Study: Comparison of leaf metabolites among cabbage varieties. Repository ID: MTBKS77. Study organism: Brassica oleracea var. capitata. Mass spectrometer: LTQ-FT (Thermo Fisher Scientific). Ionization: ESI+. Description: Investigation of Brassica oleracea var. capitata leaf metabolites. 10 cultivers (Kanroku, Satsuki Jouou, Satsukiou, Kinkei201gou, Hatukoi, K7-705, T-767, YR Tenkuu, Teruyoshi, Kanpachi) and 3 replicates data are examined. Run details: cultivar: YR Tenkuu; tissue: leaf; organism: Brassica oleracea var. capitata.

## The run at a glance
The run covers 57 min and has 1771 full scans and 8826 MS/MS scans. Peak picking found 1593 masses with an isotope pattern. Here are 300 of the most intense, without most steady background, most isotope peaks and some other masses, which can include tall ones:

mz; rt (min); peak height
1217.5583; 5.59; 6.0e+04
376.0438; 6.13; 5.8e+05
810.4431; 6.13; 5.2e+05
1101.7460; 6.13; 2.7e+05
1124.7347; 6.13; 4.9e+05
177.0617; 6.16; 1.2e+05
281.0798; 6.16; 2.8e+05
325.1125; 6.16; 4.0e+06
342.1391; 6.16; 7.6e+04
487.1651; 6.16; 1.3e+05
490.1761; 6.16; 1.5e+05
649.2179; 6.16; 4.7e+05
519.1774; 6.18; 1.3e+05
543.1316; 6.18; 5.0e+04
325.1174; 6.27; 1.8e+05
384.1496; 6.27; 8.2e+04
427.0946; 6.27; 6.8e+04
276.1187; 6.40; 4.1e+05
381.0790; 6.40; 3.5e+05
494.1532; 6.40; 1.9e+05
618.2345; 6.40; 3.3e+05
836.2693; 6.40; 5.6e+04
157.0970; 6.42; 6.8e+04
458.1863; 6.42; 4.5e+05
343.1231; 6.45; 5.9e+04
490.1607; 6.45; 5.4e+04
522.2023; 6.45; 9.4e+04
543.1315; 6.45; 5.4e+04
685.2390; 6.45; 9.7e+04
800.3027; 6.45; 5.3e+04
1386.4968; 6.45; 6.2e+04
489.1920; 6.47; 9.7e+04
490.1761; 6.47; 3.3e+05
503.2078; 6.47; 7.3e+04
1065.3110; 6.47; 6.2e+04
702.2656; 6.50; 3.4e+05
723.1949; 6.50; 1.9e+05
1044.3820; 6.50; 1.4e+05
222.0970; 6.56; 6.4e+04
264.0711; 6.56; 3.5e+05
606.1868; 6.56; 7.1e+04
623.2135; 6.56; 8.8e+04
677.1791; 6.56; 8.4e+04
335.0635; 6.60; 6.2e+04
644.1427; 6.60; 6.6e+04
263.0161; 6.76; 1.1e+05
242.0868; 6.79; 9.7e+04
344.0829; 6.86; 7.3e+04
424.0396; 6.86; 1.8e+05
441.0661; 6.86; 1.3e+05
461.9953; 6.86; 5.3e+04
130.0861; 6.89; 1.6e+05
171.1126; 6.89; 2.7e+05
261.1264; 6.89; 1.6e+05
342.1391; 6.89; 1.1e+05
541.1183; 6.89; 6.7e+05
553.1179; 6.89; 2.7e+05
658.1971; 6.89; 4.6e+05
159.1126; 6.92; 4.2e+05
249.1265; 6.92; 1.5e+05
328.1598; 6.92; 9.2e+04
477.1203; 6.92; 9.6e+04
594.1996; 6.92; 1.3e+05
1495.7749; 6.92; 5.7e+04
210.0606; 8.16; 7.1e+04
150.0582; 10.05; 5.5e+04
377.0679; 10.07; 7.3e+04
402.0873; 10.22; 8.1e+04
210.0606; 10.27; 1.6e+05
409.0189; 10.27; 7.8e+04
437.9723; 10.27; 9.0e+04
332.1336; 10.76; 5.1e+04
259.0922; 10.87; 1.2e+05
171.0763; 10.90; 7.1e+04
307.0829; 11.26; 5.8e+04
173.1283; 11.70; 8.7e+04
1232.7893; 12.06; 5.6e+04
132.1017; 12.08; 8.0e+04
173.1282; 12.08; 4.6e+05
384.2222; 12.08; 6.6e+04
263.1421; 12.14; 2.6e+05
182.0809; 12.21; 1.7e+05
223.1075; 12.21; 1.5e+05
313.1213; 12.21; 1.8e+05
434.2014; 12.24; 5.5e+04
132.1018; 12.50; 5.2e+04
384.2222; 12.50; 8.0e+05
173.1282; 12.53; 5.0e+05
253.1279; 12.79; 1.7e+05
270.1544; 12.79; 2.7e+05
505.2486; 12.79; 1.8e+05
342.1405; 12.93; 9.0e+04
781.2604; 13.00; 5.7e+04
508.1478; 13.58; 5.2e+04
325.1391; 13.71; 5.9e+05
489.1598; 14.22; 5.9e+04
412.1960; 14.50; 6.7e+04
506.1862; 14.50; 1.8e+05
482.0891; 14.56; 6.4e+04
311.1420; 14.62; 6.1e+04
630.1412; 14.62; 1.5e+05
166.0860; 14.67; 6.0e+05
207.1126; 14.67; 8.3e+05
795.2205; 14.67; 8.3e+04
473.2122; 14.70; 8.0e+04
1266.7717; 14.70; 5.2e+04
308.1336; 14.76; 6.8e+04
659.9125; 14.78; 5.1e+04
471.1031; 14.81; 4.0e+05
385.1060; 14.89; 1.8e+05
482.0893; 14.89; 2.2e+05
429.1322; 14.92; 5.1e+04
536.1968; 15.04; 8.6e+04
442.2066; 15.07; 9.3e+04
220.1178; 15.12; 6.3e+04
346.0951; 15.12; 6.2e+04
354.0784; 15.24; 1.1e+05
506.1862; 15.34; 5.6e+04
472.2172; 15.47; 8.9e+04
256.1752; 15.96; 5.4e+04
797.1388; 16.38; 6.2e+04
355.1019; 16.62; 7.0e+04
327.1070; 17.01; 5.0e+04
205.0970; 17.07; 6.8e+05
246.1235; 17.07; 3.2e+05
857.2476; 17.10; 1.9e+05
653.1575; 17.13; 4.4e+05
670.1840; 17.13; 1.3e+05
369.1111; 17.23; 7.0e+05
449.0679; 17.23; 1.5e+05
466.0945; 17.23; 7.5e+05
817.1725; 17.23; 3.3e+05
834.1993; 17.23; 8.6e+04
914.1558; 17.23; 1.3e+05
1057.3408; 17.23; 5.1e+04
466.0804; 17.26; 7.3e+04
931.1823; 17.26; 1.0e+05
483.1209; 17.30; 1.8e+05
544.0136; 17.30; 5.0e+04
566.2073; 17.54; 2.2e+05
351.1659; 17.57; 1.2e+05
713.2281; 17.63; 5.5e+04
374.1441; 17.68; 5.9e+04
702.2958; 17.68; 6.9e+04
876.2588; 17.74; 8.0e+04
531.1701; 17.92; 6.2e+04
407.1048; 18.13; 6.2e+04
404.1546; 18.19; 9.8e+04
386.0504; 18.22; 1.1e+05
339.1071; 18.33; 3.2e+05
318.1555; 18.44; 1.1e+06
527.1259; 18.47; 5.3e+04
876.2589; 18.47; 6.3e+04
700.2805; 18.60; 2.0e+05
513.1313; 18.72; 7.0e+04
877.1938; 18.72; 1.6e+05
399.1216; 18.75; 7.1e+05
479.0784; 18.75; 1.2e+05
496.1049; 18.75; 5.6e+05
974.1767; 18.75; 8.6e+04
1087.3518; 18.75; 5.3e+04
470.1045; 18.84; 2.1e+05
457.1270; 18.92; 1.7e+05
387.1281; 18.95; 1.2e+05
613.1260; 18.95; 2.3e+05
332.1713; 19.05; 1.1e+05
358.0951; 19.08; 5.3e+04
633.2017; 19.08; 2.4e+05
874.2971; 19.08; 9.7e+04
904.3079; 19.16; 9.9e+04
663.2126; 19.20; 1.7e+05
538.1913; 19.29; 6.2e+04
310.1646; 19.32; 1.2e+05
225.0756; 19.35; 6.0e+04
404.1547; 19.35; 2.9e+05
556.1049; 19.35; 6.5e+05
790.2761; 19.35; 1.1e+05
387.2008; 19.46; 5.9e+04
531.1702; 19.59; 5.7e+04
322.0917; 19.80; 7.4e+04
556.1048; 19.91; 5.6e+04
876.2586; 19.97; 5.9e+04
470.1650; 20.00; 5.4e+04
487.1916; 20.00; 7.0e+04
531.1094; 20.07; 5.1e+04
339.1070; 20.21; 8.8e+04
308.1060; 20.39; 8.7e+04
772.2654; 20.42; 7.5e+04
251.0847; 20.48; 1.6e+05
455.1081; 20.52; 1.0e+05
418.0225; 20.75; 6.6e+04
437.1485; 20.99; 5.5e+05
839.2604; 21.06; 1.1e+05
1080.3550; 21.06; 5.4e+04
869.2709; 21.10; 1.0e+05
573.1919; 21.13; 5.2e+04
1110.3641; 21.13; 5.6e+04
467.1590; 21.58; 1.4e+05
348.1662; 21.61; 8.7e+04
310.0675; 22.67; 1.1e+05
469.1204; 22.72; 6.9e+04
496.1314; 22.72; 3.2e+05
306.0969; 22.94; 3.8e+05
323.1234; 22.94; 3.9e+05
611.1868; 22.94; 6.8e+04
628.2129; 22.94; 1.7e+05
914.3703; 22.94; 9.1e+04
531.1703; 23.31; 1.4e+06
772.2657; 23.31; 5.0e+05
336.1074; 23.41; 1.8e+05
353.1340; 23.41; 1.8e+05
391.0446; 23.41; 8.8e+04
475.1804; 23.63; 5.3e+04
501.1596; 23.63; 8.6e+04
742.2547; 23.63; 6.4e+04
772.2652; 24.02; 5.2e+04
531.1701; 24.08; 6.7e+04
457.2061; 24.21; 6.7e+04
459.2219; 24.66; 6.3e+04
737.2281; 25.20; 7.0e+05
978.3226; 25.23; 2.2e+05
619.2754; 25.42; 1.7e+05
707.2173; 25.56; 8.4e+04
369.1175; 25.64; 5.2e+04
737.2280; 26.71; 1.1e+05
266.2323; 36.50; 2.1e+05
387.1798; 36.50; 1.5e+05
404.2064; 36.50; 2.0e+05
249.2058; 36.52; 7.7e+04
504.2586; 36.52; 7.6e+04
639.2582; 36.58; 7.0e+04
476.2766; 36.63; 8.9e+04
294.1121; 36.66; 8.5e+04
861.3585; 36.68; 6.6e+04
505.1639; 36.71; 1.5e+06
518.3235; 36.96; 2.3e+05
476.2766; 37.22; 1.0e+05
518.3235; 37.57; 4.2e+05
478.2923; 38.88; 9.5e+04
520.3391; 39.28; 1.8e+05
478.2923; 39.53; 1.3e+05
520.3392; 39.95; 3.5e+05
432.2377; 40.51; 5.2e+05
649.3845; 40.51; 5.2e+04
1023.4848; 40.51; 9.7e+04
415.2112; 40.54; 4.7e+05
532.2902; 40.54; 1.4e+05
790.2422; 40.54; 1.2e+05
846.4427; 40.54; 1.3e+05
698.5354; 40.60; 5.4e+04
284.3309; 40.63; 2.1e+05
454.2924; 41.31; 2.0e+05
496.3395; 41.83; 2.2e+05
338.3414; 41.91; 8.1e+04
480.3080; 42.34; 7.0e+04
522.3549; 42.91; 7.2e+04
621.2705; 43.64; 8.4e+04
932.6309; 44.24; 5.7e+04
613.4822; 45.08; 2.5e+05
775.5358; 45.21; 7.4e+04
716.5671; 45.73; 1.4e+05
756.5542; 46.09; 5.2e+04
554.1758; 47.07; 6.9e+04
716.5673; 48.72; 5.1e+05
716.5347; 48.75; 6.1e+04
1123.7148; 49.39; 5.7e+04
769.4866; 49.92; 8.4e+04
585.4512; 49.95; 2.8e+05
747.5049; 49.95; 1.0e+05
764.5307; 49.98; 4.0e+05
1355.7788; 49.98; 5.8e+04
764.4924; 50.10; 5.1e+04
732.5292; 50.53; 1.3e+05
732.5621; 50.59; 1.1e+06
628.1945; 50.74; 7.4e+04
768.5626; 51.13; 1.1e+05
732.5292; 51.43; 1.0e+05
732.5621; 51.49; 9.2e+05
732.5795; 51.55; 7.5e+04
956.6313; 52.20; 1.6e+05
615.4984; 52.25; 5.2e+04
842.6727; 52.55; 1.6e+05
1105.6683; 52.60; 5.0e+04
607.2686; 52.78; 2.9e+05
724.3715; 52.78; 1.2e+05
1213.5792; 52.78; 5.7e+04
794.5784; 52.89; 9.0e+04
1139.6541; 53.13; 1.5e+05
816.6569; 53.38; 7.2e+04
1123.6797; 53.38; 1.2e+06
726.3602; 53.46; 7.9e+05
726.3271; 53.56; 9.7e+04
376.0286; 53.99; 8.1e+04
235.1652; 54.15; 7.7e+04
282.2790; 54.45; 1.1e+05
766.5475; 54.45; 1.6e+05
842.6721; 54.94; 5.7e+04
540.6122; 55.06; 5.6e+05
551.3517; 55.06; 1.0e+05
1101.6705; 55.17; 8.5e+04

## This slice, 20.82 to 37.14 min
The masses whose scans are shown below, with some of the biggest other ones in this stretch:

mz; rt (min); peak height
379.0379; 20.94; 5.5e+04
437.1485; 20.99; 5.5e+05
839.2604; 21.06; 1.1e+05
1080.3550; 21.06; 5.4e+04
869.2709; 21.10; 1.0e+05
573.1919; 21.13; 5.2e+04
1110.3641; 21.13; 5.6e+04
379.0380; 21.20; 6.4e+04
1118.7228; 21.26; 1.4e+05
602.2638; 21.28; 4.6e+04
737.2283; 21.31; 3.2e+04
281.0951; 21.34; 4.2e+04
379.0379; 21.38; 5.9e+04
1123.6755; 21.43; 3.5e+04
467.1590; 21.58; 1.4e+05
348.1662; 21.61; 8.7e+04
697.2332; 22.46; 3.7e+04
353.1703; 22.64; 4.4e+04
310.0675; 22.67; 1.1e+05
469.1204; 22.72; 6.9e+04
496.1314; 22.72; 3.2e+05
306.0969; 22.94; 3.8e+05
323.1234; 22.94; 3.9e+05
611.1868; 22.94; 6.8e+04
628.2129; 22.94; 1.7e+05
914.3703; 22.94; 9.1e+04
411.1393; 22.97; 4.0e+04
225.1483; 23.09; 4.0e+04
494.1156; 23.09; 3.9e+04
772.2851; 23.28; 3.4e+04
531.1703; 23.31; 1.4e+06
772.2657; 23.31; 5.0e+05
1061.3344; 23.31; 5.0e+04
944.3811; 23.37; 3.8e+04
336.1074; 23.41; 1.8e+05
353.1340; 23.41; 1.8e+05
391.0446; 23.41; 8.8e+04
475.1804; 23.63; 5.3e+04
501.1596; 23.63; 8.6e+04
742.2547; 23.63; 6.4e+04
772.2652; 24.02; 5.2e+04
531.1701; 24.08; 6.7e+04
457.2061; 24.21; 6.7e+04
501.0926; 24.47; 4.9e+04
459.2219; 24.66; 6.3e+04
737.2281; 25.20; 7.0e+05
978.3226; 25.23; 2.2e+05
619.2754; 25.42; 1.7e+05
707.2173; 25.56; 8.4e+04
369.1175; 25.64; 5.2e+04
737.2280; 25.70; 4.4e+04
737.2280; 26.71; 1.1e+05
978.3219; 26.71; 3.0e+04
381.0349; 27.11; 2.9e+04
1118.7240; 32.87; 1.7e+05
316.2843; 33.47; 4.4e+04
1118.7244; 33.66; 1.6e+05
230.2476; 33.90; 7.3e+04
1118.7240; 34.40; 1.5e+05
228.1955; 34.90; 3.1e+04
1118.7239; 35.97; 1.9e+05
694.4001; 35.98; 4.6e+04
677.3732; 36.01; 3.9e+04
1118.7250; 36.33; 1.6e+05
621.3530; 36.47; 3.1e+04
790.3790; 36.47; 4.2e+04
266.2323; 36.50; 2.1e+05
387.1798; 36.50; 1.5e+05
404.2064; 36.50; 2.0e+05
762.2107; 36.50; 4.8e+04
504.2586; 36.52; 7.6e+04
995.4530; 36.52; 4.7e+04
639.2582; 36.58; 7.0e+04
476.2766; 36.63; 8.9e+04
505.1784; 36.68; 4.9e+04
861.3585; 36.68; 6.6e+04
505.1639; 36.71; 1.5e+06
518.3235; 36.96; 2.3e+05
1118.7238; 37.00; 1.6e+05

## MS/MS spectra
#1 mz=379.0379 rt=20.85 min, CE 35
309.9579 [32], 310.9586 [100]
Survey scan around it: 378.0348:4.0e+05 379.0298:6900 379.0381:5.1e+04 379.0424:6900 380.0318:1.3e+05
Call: Reads as inorganic or metal-containing ion. A better scan would help confirm this. Confidence 0.78.

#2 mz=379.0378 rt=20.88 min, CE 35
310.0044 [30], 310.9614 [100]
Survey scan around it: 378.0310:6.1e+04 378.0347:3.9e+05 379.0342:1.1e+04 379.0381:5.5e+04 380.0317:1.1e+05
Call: Reads as inorganic or metal-containing ion. A better scan would help confirm this. Confidence 0.78.

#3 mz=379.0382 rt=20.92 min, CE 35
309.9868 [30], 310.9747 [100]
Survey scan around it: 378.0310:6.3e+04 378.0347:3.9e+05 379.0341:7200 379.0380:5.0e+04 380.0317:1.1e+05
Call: Reads as inorganic or metal-containing ion. A better scan would help confirm this. Confidence 0.78.

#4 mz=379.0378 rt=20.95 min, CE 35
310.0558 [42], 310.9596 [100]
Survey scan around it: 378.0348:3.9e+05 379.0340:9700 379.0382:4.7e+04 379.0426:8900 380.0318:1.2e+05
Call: Reads as inorganic or metal-containing ion. A better scan would help confirm this. Confidence 0.78.

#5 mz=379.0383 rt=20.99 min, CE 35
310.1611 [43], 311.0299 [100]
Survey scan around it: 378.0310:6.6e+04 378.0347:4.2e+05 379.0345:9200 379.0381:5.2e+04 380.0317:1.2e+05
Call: Reads as inorganic or metal-containing ion. A better scan would help confirm this. Confidence 0.78.

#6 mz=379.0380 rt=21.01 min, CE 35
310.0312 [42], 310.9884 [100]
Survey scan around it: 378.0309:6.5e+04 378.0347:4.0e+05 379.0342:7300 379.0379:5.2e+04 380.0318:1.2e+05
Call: Reads as inorganic or metal-containing ion. A better scan would help confirm this. Confidence 0.78.

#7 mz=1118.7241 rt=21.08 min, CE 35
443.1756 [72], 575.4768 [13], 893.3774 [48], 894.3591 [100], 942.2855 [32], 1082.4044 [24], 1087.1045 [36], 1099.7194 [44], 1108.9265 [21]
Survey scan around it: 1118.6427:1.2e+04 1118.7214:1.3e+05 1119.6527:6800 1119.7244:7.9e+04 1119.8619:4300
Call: Tentative composition C60H96N9O11+. Another ion of the same compound would help confirm this. Much of the strong signal is not assigned to this ion.

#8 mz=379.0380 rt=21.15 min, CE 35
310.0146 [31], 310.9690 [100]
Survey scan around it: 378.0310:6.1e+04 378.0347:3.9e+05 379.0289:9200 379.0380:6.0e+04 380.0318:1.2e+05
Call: Reads as inorganic or metal-containing ion. A better scan would help confirm this. Confidence 0.78.

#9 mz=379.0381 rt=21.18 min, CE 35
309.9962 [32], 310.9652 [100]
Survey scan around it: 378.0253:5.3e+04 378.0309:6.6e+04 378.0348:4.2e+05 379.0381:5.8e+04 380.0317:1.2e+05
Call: Reads as inorganic or metal-containing ion. A better scan would help confirm this. Confidence 0.78.

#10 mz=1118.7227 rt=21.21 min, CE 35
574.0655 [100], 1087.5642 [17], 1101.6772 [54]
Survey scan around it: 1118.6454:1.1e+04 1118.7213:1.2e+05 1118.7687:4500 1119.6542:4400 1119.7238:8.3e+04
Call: Tentative composition C60H96N9O11+. Another ion of the same compound would help confirm this. Much of the strong signal is not assigned to this ion.

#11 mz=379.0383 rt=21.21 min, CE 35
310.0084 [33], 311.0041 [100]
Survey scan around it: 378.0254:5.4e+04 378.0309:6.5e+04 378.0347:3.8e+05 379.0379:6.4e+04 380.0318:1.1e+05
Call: Reads as inorganic or metal-containing ion. A better scan would help confirm this. Confidence 0.78.

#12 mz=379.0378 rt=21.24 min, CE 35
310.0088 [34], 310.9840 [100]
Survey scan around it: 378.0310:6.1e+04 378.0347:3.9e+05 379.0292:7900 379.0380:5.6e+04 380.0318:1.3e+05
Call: Reads as inorganic or metal-containing ion. A better scan would help confirm this. Confidence 0.78.

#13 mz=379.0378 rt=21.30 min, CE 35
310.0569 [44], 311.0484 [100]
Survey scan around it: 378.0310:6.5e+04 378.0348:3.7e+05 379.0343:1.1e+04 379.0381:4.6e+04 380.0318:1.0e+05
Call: Reads as inorganic or metal-containing ion. A better scan would help confirm this. Confidence 0.78.

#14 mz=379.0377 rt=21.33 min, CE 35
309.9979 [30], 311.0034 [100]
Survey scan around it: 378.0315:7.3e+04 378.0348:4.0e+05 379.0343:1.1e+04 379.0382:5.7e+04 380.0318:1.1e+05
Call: Reads as inorganic or metal-containing ion. A better scan would help confirm this. Confidence 0.78.

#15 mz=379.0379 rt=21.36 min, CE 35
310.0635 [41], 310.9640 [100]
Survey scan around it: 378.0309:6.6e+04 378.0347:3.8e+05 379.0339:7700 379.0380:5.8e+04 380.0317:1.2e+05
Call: Reads as inorganic or metal-containing ion. A better scan would help confirm this. Confidence 0.78.

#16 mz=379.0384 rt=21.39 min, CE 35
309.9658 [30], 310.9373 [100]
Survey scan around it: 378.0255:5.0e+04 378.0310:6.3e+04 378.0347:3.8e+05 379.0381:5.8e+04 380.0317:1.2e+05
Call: Reads as inorganic or metal-containing ion. A better scan would help confirm this. Confidence 0.78.

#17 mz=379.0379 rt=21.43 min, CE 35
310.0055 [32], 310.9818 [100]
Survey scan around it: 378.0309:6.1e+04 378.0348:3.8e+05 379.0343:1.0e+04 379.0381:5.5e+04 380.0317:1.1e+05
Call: Reads as inorganic or metal-containing ion. A better scan would help confirm this. Confidence 0.78.

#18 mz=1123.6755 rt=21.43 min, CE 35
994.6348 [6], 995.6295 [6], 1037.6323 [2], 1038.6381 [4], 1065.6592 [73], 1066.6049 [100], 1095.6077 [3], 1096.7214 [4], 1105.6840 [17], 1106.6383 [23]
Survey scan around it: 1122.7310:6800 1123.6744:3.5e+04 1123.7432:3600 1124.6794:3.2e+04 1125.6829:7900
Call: Tentatively Aureobasidin A, CCC(C)C1NC(=O)C2CCCN2C(=O)C(Cc2ccccc2)N(C)C(=O)C(Cc2ccccc2)NC(=O)C(C(C)C)N(C)C(=O)C(C(C)CC)OC(=O)C(C(C)(C)O)N(C)C(=O)C(CC(C)C)NC(=O)C(C(C)C)N(C)C1=O or a related isomer (C60H92N8O11, [M+Na]+). Another ion of the same compound would help confirm this. Confidence 0.61.
Peak formulas, by exact mass:
994.6348 C55H85N7NaO8+

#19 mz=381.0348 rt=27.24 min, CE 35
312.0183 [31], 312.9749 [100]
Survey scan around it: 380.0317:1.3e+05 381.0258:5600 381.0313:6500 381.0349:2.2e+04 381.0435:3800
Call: Reads as metal adduct ion. Confidence 0.57.

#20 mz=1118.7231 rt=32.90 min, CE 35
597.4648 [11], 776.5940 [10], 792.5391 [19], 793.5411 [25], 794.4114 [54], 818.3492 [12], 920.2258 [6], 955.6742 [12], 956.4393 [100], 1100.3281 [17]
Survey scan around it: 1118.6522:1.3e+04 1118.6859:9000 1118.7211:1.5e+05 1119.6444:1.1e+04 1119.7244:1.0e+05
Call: Tentative composition C60H96N9O11+. Another ion of the same compound would help confirm this. Much of the strong signal is not assigned to this ion.

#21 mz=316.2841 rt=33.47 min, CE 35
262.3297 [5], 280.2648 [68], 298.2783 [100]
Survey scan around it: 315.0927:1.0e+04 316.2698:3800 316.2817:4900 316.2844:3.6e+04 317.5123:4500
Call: Tentative composition C18H38NO3+.

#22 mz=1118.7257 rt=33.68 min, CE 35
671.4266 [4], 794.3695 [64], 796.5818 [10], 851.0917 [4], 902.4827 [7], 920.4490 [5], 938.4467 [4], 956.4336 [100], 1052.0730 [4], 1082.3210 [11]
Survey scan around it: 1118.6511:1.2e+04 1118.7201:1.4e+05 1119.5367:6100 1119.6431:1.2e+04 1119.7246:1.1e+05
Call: Tentative composition C60H96N9O11+. Another ion of the same compound would help confirm this. Much of the strong signal is not assigned to this ion.

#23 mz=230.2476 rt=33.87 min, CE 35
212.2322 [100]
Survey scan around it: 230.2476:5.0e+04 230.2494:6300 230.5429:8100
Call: Tentative composition C14H32NO+. A better scan would help confirm this. Much of the strong signal is not assigned to this ion.

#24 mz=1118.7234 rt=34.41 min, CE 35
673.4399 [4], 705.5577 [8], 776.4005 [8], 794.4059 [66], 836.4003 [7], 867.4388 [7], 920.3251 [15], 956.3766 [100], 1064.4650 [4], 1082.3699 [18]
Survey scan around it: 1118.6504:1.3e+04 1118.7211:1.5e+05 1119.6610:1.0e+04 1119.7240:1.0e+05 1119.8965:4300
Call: Tentative composition C60H96N9O11+. Another ion of the same compound would help confirm this. Much of the strong signal is not assigned to this ion.

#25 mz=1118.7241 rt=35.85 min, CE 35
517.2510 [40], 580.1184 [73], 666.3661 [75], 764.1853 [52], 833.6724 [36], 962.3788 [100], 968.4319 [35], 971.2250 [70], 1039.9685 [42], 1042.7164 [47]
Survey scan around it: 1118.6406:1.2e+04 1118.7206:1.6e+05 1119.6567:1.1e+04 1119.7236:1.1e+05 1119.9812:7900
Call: Tentative composition C60H96N9O11+. Another ion of the same compound would help confirm this. Much of the strong signal is not assigned to this ion.

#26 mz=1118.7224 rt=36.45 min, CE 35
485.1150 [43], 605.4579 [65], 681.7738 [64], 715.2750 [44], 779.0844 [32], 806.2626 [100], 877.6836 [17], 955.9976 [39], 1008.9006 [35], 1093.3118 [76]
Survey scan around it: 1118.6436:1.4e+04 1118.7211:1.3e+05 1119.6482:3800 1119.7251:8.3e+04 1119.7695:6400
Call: Tentative composition C60H96N9O11+. Another ion of the same compound would help confirm this. Much of the strong signal is not assigned to this ion.

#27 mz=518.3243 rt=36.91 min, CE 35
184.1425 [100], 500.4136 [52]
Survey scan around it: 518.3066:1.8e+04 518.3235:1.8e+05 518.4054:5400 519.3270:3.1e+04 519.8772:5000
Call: Tentative composition C26H49NO7P+. A better scan would help confirm this. Much of the strong signal is not assigned to this ion.

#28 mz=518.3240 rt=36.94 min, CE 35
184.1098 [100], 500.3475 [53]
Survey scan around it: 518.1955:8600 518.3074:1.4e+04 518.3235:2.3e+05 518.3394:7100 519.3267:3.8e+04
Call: Tentatively the lipid LPC 18:3 (C26H48NO7P, [M+H]+). A better scan would help confirm this. Confidence 0.66.
Peak formulas, by exact mass:
184.1098 C6H19NO3P+

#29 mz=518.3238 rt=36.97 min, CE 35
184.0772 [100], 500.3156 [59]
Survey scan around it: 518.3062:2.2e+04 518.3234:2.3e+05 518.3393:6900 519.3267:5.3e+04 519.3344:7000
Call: Tentatively the lipid LPC 18:3 (C26H48NO7P, [M+H]+). A better scan would help confirm this. Confidence 0.66.
Peak formulas, by exact mass:
184.0772 C12H10NO+
500.3156 C26H47NO6P+

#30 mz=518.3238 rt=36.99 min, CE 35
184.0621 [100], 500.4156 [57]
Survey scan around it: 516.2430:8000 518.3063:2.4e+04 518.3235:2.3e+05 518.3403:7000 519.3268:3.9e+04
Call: Tentatively the lipid LPC 18:3 (C26H48NO7P, [M+H]+). A better scan would help confirm this. Confidence 0.66.
Peak formulas, by exact mass:
184.0621 C8H10NO4+

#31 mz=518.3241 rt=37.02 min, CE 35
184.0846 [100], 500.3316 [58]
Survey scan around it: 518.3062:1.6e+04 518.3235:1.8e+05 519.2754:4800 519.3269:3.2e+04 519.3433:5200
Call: Tentative composition C26H49NO7P+. Confidence 0.70. Likely class: Glycerophospholipids. A better scan would help confirm this.

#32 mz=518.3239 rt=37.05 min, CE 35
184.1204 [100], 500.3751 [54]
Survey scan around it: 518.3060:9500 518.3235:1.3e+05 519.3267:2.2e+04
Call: Tentative composition C26H49NO7P+. A better scan would help confirm this. Much of the strong signal is not assigned to this ion.

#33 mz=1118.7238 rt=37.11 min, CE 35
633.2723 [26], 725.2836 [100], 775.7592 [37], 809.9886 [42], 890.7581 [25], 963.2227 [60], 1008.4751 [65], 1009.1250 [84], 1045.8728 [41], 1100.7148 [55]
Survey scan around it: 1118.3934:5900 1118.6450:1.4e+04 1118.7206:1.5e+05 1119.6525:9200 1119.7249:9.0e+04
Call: Tentative composition C60H96N9O11+. Another ion of the same compound would help confirm this. Much of the strong signal is not assigned to this ion.

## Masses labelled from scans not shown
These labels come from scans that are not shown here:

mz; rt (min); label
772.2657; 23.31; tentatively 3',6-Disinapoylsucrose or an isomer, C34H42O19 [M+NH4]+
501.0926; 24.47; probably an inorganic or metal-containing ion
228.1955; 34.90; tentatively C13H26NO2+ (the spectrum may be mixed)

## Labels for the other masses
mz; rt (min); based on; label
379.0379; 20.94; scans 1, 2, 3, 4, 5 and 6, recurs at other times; probably an inorganic or metal-containing ion (perhaps background, or a peak's tail)
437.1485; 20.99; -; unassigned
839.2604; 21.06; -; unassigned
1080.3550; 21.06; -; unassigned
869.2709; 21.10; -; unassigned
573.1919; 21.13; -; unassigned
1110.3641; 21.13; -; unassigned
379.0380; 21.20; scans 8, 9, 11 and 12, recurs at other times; probably an inorganic or metal-containing ion (perhaps background, or a peak's tail)
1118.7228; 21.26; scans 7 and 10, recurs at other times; tentatively C60H96N9O11+ (the spectrum may be mixed) (perhaps background, or a peak's tail)
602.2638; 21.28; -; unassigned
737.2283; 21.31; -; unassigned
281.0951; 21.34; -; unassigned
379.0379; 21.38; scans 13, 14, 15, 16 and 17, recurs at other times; probably an inorganic or metal-containing ion (perhaps background, or a peak's tail)
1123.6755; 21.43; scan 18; tentatively Aureobasidin A or an isomer, C60H92N8O11 [M+Na]+
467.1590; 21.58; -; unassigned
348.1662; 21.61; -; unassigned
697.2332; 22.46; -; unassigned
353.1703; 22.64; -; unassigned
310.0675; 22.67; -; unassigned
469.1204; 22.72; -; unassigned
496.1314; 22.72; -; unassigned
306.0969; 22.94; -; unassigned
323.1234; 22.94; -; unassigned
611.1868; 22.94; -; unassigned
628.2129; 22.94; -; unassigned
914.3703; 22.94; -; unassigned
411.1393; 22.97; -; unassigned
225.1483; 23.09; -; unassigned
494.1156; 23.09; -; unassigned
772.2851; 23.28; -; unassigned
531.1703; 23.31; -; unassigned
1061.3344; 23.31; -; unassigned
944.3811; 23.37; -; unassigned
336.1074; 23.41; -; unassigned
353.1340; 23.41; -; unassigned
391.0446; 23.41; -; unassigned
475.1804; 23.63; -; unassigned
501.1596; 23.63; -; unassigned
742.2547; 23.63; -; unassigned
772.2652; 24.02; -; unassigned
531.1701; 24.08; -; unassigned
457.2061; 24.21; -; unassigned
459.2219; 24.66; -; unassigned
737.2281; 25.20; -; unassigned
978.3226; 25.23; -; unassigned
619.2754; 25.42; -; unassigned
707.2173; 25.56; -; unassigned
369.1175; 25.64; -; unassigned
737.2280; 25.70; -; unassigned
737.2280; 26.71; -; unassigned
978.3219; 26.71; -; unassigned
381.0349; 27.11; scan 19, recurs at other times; probably a metal adduct ion (perhaps background, or a peak's tail)
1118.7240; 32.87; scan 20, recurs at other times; tentatively C60H96N9O11+ (the spectrum may be mixed) (perhaps background, or a peak's tail)
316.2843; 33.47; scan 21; tentatively C18H38NO3+
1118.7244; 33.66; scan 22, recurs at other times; tentatively C60H96N9O11+ (the spectrum may be mixed) (perhaps background, or a peak's tail)
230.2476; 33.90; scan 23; tentatively C14H32NO+ (the spectrum may be mixed)
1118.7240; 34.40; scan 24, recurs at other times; tentatively C60H96N9O11+ (the spectrum may be mixed) (perhaps background, or a peak's tail)
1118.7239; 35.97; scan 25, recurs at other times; tentatively C60H96N9O11+ (the spectrum may be mixed) (perhaps background, or a peak's tail)
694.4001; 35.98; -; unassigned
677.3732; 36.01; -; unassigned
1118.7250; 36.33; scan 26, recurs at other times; tentatively C60H96N9O11+ (the spectrum may be mixed) (perhaps background, or a peak's tail)
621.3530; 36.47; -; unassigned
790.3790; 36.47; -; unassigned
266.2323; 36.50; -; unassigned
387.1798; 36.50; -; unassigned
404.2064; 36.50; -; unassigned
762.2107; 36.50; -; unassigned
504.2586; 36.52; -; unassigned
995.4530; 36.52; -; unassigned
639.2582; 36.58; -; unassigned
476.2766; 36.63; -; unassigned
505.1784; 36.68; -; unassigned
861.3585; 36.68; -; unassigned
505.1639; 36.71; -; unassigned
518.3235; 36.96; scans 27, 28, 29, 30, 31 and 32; tentatively LPC 18:3, C26H48NO7P [M+H]+
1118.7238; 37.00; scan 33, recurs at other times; tentatively C60H96N9O11+ (the spectrum may be mixed) (perhaps background, or a peak's tail)